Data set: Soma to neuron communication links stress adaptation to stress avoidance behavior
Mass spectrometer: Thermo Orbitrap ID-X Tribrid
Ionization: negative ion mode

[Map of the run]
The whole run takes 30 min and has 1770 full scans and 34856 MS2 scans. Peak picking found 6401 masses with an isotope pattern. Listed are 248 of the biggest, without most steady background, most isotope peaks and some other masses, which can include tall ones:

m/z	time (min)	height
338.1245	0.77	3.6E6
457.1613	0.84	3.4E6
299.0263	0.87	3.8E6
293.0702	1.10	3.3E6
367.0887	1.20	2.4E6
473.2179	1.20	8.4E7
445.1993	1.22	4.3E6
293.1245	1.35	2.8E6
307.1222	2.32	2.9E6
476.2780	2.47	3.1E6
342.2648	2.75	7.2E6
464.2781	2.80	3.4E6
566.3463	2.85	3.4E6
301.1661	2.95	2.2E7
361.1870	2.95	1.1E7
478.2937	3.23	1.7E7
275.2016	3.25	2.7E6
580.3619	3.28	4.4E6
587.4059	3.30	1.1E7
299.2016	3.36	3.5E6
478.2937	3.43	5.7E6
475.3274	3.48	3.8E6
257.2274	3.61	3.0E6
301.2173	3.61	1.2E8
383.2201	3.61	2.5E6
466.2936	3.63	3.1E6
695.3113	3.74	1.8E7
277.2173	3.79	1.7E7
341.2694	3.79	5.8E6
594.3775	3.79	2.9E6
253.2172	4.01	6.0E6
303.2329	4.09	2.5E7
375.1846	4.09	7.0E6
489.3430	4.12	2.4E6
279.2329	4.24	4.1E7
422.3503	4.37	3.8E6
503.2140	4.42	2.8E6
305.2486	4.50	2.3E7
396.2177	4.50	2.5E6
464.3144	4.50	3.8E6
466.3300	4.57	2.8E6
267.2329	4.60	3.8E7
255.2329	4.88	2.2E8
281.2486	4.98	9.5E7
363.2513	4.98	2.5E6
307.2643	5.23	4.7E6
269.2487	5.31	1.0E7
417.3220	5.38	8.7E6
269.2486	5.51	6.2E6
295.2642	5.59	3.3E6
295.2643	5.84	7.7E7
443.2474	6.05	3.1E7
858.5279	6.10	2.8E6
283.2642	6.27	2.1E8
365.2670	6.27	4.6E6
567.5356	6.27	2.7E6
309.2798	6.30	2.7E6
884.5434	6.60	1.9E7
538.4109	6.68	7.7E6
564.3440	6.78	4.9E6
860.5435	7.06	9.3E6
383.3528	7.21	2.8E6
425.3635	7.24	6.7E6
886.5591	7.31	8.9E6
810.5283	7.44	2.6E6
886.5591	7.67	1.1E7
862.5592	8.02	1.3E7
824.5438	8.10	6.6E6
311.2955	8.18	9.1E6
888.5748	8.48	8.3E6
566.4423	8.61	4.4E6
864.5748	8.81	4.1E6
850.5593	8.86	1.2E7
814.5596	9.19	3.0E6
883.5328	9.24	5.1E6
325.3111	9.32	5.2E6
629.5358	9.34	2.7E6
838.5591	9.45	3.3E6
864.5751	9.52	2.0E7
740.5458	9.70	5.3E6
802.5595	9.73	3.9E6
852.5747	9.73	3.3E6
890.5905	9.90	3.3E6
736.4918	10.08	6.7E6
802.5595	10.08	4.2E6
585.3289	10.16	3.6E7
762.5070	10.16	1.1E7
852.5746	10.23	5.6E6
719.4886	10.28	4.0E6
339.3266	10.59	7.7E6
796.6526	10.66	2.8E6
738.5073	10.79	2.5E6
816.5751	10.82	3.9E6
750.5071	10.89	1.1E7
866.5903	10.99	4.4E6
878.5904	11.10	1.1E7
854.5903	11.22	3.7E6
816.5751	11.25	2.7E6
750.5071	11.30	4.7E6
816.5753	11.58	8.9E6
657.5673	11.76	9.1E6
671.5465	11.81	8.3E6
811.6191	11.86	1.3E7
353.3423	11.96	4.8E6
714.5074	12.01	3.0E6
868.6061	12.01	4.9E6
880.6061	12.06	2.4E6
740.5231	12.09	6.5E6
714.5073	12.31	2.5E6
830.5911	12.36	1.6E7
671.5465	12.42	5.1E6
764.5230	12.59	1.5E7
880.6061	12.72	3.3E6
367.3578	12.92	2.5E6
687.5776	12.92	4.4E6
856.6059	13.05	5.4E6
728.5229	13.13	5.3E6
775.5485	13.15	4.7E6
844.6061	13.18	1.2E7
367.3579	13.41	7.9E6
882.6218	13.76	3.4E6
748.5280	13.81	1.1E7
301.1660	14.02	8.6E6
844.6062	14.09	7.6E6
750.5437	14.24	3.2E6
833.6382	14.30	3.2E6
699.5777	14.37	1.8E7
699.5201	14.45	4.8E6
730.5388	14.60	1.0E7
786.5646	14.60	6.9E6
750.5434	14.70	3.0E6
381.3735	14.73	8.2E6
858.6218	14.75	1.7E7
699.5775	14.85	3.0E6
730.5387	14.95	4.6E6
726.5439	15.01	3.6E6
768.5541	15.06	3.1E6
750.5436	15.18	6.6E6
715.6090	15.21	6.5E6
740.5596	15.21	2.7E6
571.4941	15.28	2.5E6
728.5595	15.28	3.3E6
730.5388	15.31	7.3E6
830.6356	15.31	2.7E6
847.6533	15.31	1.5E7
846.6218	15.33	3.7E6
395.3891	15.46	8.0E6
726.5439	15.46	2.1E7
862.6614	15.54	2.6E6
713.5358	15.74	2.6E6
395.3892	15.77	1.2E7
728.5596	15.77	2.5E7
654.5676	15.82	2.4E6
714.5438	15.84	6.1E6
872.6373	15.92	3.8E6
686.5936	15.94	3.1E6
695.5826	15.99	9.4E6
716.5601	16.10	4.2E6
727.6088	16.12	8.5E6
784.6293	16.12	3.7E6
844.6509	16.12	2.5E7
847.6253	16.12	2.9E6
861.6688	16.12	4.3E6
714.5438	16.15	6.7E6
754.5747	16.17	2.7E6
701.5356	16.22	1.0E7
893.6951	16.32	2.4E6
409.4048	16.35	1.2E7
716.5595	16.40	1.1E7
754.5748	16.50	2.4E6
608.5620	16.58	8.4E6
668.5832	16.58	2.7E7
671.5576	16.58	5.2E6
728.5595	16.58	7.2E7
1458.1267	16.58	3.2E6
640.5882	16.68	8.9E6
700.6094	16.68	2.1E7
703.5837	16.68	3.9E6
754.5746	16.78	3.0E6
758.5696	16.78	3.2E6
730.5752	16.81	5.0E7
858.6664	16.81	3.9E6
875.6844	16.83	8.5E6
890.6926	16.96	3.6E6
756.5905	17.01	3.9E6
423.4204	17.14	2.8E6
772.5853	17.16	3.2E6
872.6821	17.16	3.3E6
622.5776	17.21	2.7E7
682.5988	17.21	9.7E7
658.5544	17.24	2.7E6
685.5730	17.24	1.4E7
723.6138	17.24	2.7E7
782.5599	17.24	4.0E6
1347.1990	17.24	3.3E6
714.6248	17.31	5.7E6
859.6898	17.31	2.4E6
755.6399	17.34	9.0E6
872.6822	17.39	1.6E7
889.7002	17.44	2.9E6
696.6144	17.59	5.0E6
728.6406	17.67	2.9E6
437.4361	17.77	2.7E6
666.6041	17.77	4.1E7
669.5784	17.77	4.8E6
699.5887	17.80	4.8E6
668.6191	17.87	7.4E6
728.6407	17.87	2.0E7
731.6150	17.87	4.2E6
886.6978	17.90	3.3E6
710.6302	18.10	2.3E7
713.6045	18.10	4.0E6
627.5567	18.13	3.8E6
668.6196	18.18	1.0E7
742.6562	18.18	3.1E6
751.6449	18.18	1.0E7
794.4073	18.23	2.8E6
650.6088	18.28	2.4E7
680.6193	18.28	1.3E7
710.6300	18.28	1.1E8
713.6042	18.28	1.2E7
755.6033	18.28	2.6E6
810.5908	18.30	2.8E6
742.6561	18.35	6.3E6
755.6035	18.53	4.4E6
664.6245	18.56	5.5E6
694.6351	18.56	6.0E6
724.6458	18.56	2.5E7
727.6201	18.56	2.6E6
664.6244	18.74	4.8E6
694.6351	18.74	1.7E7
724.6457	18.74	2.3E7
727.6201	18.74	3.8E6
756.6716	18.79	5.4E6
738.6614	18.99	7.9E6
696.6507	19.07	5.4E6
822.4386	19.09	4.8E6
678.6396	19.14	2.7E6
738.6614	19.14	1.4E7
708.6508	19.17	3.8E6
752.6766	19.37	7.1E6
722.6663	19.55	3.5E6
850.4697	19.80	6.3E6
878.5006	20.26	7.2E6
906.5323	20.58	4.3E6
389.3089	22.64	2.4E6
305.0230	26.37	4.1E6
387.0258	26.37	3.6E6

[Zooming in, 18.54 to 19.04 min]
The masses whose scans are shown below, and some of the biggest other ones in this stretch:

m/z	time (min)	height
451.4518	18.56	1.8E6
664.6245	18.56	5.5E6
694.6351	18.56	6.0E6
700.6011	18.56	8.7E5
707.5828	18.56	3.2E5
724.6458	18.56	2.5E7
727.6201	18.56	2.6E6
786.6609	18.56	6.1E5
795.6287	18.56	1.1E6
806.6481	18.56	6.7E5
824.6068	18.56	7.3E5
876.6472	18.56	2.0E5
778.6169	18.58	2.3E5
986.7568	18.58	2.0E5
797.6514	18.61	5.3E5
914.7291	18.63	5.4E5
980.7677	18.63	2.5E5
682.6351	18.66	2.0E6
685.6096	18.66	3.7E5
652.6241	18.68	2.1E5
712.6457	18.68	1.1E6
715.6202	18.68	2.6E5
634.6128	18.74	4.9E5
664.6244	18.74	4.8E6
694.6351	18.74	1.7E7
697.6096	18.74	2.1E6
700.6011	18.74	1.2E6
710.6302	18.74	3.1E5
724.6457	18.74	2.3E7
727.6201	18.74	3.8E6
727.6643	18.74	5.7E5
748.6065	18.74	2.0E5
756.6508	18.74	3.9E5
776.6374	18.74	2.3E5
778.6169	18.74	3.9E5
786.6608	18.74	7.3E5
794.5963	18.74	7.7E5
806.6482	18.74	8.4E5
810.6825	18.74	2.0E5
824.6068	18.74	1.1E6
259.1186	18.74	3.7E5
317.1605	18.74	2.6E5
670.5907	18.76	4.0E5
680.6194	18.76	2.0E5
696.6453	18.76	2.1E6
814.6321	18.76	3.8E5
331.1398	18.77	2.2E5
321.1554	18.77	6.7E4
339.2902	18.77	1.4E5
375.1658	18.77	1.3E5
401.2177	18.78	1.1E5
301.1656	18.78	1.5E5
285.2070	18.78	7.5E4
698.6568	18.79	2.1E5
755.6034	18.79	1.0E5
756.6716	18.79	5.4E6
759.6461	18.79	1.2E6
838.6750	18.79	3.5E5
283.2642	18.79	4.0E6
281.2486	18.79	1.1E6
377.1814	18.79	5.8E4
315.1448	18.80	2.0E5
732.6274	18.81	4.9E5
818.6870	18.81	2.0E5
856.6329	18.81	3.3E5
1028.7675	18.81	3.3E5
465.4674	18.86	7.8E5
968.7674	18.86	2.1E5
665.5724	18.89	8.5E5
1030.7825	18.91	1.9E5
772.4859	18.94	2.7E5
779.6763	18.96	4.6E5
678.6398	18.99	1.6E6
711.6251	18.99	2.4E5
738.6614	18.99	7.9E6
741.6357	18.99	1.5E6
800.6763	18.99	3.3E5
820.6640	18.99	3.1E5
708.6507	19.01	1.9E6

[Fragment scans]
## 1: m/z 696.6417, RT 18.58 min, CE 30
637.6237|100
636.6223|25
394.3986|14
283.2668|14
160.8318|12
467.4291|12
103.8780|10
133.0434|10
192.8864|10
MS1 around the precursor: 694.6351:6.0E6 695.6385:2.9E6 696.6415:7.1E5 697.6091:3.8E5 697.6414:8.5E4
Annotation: Likely inorganic or metal-containing ion. Confidence 0.80.

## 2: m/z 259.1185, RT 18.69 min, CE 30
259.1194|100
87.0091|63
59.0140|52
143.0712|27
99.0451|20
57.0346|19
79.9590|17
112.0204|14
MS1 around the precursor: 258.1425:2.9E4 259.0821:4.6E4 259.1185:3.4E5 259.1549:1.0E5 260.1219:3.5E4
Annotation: Ion formula C12H19O6-; adduct and structure open. Confidence 1.00.

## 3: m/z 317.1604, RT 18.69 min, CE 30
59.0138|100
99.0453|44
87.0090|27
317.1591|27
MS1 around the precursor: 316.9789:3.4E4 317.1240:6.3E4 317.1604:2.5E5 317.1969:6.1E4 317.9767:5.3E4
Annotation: Ion formula C15H25O7-; adduct and structure open. Confidence 0.95.

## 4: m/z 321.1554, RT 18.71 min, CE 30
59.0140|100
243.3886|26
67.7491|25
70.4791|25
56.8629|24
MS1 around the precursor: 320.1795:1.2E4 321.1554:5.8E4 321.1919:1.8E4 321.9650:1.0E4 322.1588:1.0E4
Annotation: Ion formula probably C14H25O8-. This scan alone may not settle the call. Confidence 0.89.

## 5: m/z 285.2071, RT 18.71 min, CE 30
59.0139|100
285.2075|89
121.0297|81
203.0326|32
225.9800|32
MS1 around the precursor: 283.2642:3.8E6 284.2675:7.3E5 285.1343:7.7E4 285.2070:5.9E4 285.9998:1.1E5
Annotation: Ion formula C16H29O4-; adduct and structure open. Confidence 0.93.

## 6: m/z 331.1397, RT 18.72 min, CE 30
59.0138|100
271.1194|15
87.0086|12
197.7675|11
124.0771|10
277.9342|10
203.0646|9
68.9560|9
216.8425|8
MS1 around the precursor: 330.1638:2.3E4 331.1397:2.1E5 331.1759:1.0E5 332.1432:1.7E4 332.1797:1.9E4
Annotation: Ion formula C15H23O8-; adduct and structure open. This scan alone may not settle the call. Confidence 0.96.

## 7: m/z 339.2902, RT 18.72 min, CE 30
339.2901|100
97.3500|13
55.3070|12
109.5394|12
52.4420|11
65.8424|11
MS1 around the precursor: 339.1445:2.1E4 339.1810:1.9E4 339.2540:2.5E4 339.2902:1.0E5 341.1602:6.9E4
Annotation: Ion formula probably C21H39O3-. This scan alone may not settle the call.

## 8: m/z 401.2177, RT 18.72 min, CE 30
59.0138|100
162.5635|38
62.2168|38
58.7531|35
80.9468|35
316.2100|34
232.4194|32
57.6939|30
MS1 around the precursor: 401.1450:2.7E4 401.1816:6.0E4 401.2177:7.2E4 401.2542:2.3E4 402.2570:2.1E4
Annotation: Ion formula probably C20H33O8-. Some main peaks are unassigned, so the spectrum may be mixed. The spectrum may be mixed.

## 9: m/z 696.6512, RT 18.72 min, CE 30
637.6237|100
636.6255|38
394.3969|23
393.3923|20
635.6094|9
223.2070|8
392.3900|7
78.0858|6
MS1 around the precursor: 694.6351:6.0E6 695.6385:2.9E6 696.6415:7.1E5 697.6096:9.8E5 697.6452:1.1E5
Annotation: Ion formula probably C43H86NO5-. Some main peaks are unassigned, so the spectrum may be mixed.

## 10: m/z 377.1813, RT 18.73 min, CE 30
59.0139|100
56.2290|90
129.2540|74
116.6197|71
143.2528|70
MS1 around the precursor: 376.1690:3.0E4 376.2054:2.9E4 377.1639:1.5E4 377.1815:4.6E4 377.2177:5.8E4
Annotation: Ion formula C17H29O9-; adduct and structure open. This scan alone may not settle the call. Some main peaks are unassigned, so the spectrum may be mixed. The spectrum may be mixed.

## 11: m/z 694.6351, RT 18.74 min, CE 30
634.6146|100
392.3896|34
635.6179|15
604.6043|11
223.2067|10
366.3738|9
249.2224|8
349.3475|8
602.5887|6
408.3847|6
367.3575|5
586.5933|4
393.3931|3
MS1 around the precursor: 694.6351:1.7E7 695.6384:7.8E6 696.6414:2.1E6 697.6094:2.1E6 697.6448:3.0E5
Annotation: C41H81NO3, [M+CH3COO]-: Cer 41:1;O2 or an isomer (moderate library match). (ceramide)

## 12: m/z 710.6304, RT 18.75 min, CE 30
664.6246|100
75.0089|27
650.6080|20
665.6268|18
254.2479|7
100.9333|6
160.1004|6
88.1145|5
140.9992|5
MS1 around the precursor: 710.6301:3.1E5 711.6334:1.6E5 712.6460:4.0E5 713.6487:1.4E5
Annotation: Ion formula C43H84NO6-; adduct and structure open. Confidence 1.00.

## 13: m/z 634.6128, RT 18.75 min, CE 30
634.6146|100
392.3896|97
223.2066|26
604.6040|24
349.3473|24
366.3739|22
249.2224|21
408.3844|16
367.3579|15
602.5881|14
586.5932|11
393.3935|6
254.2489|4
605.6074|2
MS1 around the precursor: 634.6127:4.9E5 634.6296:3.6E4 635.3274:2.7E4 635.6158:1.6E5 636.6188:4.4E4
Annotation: Comes out with scan 11, and together they fit one molecule, C41H81NO3, as [M+CH3COO]- there and [M-H]- here. So this ion is probably C41H80NO3-.

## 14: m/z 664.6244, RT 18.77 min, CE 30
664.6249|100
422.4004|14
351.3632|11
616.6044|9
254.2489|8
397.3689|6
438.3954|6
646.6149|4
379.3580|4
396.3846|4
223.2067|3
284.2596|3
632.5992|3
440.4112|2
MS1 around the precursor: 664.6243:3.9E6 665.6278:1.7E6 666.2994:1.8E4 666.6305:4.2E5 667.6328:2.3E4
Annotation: Comes out with scan 12, and the two masses fit one molecule, C42H83NO4, as [M+HCOO]- there and [M-H]- here. The ion is then C42H82NO4-.

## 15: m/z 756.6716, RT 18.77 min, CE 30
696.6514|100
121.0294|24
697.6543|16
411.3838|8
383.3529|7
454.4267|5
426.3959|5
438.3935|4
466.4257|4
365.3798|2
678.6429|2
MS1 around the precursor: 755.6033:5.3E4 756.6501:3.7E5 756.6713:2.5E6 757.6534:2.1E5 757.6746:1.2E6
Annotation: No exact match. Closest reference: Cer 44:1;O4 ([M+CH3COO]- 768.6723), shifted by -12.0000 (-C). (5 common, 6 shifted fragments) Likely C43H87NO5, observed as [M+CH3COO]-. The scaffold is a hypothesis.

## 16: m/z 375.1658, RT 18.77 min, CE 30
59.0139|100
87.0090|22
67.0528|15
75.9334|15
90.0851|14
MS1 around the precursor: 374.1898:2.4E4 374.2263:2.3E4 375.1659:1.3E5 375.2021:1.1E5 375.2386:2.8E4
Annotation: Ion formula C17H27O9-; adduct and structure open. Confidence 0.95.

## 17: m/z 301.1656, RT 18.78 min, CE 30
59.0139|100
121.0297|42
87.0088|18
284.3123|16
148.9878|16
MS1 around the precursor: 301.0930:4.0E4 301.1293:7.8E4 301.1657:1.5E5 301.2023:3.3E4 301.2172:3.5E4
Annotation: Ion formula C15H25O6-; adduct and structure open. Confidence 0.97.

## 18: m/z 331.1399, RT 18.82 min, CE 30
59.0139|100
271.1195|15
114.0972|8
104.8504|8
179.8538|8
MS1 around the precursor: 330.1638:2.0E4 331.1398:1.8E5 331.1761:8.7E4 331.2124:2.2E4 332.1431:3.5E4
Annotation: Ion formula C15H23O8-; adduct and structure open. Confidence 0.92.

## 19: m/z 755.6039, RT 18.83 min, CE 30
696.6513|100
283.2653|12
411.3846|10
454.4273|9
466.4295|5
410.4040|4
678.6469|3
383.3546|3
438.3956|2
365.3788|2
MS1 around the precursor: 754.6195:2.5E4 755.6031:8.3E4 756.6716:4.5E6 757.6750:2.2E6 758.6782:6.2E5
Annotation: Ion formula probably C44H83O9-. This scan alone may not settle the call. Some main peaks are unassigned, so the spectrum may be mixed.

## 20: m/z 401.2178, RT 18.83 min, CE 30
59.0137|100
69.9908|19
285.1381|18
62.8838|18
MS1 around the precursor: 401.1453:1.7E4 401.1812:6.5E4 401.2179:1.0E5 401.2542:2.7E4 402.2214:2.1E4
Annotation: Ion formula C20H33O8-; adduct and structure open. Confidence 0.98.

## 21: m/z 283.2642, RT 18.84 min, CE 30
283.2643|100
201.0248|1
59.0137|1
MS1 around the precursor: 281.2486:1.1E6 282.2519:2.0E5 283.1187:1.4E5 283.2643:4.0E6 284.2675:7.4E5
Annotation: Ion formula C18H35O2-; adduct and structure open.

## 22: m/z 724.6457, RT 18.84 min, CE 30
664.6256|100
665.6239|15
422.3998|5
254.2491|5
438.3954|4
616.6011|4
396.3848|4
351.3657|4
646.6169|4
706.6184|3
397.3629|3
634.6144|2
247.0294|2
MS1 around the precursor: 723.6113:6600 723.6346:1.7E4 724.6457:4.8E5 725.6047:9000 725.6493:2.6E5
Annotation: Ion formula C44H86NO6-; adduct and structure open. Confidence 1.00. Class: Sphingolipids.

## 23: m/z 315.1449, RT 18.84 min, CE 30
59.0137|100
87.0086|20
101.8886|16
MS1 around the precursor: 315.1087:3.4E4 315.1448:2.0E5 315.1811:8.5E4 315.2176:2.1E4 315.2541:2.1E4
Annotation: Ion formula C15H23O7-; adduct and structure open. This scan alone may not settle the call. Confidence 0.93.

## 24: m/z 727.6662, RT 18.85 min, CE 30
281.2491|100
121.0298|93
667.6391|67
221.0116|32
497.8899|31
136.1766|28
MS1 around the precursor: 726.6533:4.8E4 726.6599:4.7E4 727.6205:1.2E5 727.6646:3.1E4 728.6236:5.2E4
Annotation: A weak lead: Cer 42:0;O3, C42H85NO4, [M+CH3COO]-. The selected precursor is its M+1 isotope peak. Confidence 0.63. The spectrum may be mixed.

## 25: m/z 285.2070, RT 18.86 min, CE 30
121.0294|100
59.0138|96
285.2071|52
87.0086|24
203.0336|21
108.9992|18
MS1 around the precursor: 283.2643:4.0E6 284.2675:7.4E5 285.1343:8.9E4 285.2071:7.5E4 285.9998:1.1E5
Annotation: Ion formula C16H29O4-; adduct and structure open. Confidence 1.00.

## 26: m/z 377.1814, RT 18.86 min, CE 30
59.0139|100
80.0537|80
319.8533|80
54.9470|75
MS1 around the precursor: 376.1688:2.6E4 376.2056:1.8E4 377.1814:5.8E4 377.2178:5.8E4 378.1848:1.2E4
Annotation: Ion formula C17H29O9-; adduct and structure open. This scan alone may not settle the call. Some main peaks are unassigned, so the spectrum may be mixed.

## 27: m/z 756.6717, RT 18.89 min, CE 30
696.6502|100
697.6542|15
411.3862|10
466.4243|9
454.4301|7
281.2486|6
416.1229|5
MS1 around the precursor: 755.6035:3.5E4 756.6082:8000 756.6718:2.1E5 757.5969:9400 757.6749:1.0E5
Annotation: Ion C45H90NO7-, likely [M+CH3COO]- of C43H87NO5; structure open. Confidence 0.96. Class: Sphingolipids.

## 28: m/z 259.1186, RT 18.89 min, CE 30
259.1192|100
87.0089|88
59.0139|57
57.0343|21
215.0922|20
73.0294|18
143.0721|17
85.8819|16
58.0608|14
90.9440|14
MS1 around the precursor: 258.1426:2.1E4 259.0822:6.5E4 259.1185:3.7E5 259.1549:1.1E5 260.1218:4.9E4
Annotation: Ion formula C12H19O6-; adduct and structure open. Confidence 1.00.

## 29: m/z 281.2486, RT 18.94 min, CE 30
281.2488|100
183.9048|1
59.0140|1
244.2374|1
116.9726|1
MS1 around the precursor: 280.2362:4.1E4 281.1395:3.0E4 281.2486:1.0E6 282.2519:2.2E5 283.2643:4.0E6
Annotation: Ion formula probably C18H33O2-. This ion alone may not settle the call.

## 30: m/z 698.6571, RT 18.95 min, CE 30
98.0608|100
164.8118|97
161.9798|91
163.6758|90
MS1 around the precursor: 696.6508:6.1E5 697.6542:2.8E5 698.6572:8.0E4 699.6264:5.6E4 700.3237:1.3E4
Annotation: Ion formula probably C43H86NO5-. The selected precursor is its M+2 isotope peak.

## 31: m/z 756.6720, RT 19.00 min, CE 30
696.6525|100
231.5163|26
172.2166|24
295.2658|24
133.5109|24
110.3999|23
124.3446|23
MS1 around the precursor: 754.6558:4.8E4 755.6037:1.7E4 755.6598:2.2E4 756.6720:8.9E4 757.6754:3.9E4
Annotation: Likely the lipid Cer 43:0;O4 (C43H87NO5, [M+CH3COO]-).

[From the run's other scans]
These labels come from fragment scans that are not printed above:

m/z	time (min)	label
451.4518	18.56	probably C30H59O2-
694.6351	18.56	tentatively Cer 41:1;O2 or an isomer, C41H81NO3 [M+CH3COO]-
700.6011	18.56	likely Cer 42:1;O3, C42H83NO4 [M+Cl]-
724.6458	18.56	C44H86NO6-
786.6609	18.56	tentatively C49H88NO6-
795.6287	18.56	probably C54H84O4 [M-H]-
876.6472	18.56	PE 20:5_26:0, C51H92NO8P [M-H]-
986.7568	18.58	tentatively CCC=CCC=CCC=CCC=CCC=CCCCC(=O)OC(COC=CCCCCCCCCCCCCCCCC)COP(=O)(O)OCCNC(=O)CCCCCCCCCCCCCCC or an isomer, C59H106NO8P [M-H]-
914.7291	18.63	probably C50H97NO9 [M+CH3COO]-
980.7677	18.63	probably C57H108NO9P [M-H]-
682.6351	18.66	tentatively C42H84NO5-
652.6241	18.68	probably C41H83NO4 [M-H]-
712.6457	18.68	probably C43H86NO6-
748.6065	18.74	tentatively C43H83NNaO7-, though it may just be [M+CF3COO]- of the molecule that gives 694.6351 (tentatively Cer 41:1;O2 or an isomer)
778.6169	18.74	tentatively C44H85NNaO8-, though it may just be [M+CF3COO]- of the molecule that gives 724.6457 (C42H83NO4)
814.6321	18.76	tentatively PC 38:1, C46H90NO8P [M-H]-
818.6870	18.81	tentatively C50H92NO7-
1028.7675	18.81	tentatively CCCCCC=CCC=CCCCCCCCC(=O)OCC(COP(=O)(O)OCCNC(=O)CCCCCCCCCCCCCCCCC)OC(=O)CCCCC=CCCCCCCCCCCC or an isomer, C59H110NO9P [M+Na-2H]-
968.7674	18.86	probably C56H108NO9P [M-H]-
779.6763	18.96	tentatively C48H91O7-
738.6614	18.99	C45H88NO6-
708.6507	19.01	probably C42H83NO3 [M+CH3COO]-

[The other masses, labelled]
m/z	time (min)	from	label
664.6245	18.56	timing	probably [M-H]- of the molecule that gives 700.6011 (likely Cer 42:1;O3)
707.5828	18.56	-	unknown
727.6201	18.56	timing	probably [M+NO3]- of the molecule that gives 700.6011 (likely Cer 42:1;O3)
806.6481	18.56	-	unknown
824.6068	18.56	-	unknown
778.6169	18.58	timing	probably [M+CF3COO]- of the molecule that gives 700.6011 (likely Cer 42:1;O3)
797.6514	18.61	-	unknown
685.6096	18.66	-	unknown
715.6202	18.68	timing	probably [M+NO3]- of the molecule that gives 652.6241 (C41H83NO4)
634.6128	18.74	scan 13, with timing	probably [M-H]- of the molecule that gives 694.6351 (tentatively Cer 41:1;O2 or an isomer)
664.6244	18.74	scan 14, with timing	probably [M-H]- of the molecule that gives 724.6457 (C42H83NO4)
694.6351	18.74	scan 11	tentatively Cer 41:1;O2 or an isomer, C41H81NO3 [M+CH3COO]-
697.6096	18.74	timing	probably [M+NO3]- of the molecule that gives 694.6351 (tentatively Cer 41:1;O2 or an isomer)
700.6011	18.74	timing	probably [M+Cl]- of the molecule that gives 724.6457 (C42H83NO4)
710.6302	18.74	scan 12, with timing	probably [M+HCOO]- of the molecule that gives 724.6457 (C42H83NO4)
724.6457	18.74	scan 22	C44H86NO6-, which with 664.6244, 710.6302, 700.6011 and 727.6201 fits [M+CH3COO]- of C42H83NO4
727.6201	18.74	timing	probably [M+NO3]- of the molecule that gives 724.6457 (C42H83NO4)
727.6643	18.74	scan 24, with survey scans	probably an isotope peak of 724.6457
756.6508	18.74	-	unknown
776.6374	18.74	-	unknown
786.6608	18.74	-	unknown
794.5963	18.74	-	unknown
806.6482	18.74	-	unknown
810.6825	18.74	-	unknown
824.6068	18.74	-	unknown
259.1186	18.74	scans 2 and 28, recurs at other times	C12H19O6- (perhaps background, or a peak's tail)
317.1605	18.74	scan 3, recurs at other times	C15H25O7- (perhaps background, or a peak's tail)
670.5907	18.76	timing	probably [M+Cl]- of the molecule that gives 694.6351 (tentatively Cer 41:1;O2 or an isomer)
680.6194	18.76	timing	probably [M+HCOO]- of the molecule that gives 694.6351 (tentatively Cer 41:1;O2 or an isomer)
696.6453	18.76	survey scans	probably an isotope peak of 694.6351
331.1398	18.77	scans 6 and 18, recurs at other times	probably C15H23O8- (perhaps background, or a peak's tail)
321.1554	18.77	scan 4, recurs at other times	tentatively C14H25O8- (perhaps background, or a peak's tail)
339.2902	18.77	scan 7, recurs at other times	tentatively C21H39O3- (perhaps background, or a peak's tail)
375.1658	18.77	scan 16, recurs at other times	C17H27O9- (perhaps background, or a peak's tail)
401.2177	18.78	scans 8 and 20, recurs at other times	tentatively C20H33O8- (the spectrum may be mixed) (perhaps background, or a peak's tail)
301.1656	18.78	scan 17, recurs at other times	C15H25O6- (perhaps background, or a peak's tail)
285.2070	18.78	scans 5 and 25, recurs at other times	C16H29O4- (perhaps background, or a peak's tail)
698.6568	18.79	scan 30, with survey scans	probably an isotope peak of 694.6351
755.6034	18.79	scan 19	tentatively C44H83O9- (the spectrum may be mixed)
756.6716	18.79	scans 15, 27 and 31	likely Cer 43:0;O4, C43H87NO5 [M+CH3COO]-
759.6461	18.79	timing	probably [M+NO3]- of the molecule that gives 756.6716 (likely Cer 43:0;O4)
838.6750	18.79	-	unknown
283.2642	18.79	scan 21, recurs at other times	probably C18H35O2- (perhaps background, or a peak's tail)
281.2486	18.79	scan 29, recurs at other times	tentatively C18H33O2- (perhaps background, or a peak's tail)
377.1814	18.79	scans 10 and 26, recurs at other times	probably C17H29O9- (the spectrum may be mixed) (perhaps background, or a peak's tail)
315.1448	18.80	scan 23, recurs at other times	probably C15H23O7- (perhaps background, or a peak's tail)
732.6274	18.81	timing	probably [M+Cl]- of the molecule that gives 756.6716 (likely Cer 43:0;O4)
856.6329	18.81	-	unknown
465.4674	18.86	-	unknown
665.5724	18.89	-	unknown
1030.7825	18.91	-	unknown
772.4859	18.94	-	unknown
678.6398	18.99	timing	probably [M-H]- of the molecule that gives 738.6614 (C43H85NO4)
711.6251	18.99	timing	probably [M+NO3]- of the molecule that gives 708.6507 (C42H83NO3)
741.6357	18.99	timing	probably [M+NO3]- of the molecule that gives 738.6614 (C43H85NO4)
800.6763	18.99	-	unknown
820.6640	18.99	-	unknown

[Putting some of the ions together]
- At 18.56 min, 4 masses probably come from one molecule, likely Cer 42:1;O3 (C42H83NO4): 700.6011 [M+Cl]-, 664.6245 [M-H]-, 727.6201 [M+NO3]- and 778.6169 [M+CF3COO]-.
- At 18.68 min, 2 masses probably come from one molecule, C41H83NO4: 652.6241 [M-H]- and 715.6202 [M+NO3]-.
- At 18.74 min, 5 masses probably come from one molecule, tentatively Cer 41:1;O2 or an isomer (C41H81NO3): 694.6351 [M+CH3COO]-, 634.6128 [M-H]-, 680.6194 [M+HCOO]-, 670.5907 [M+Cl]- and 697.6096 [M+NO3]-.
- At 18.74 min, 5 masses probably come from one molecule, C42H83NO4: 724.6457 [M+CH3COO]-, 664.6244 [M-H]-, 710.6302 [M+HCOO]-, 700.6011 [M+Cl]- and 727.6201 [M+NO3]-.
- At 18.79 min, 3 masses probably come from one molecule, likely Cer 43:0;O4 (C43H87NO5): 756.6716 [M+CH3COO]-, 732.6274 [M+Cl]- and 759.6461 [M+NO3]-.
- At 18.99 min, 3 masses probably come from one molecule, C43H85NO4: 738.6614 [M+CH3COO]-, 678.6398 [M-H]- and 741.6357 [M+NO3]-.
- At 19.01 min, 2 masses probably come from one molecule, C42H83NO3: 708.6507 [M+CH3COO]- and 711.6251 [M+NO3]-.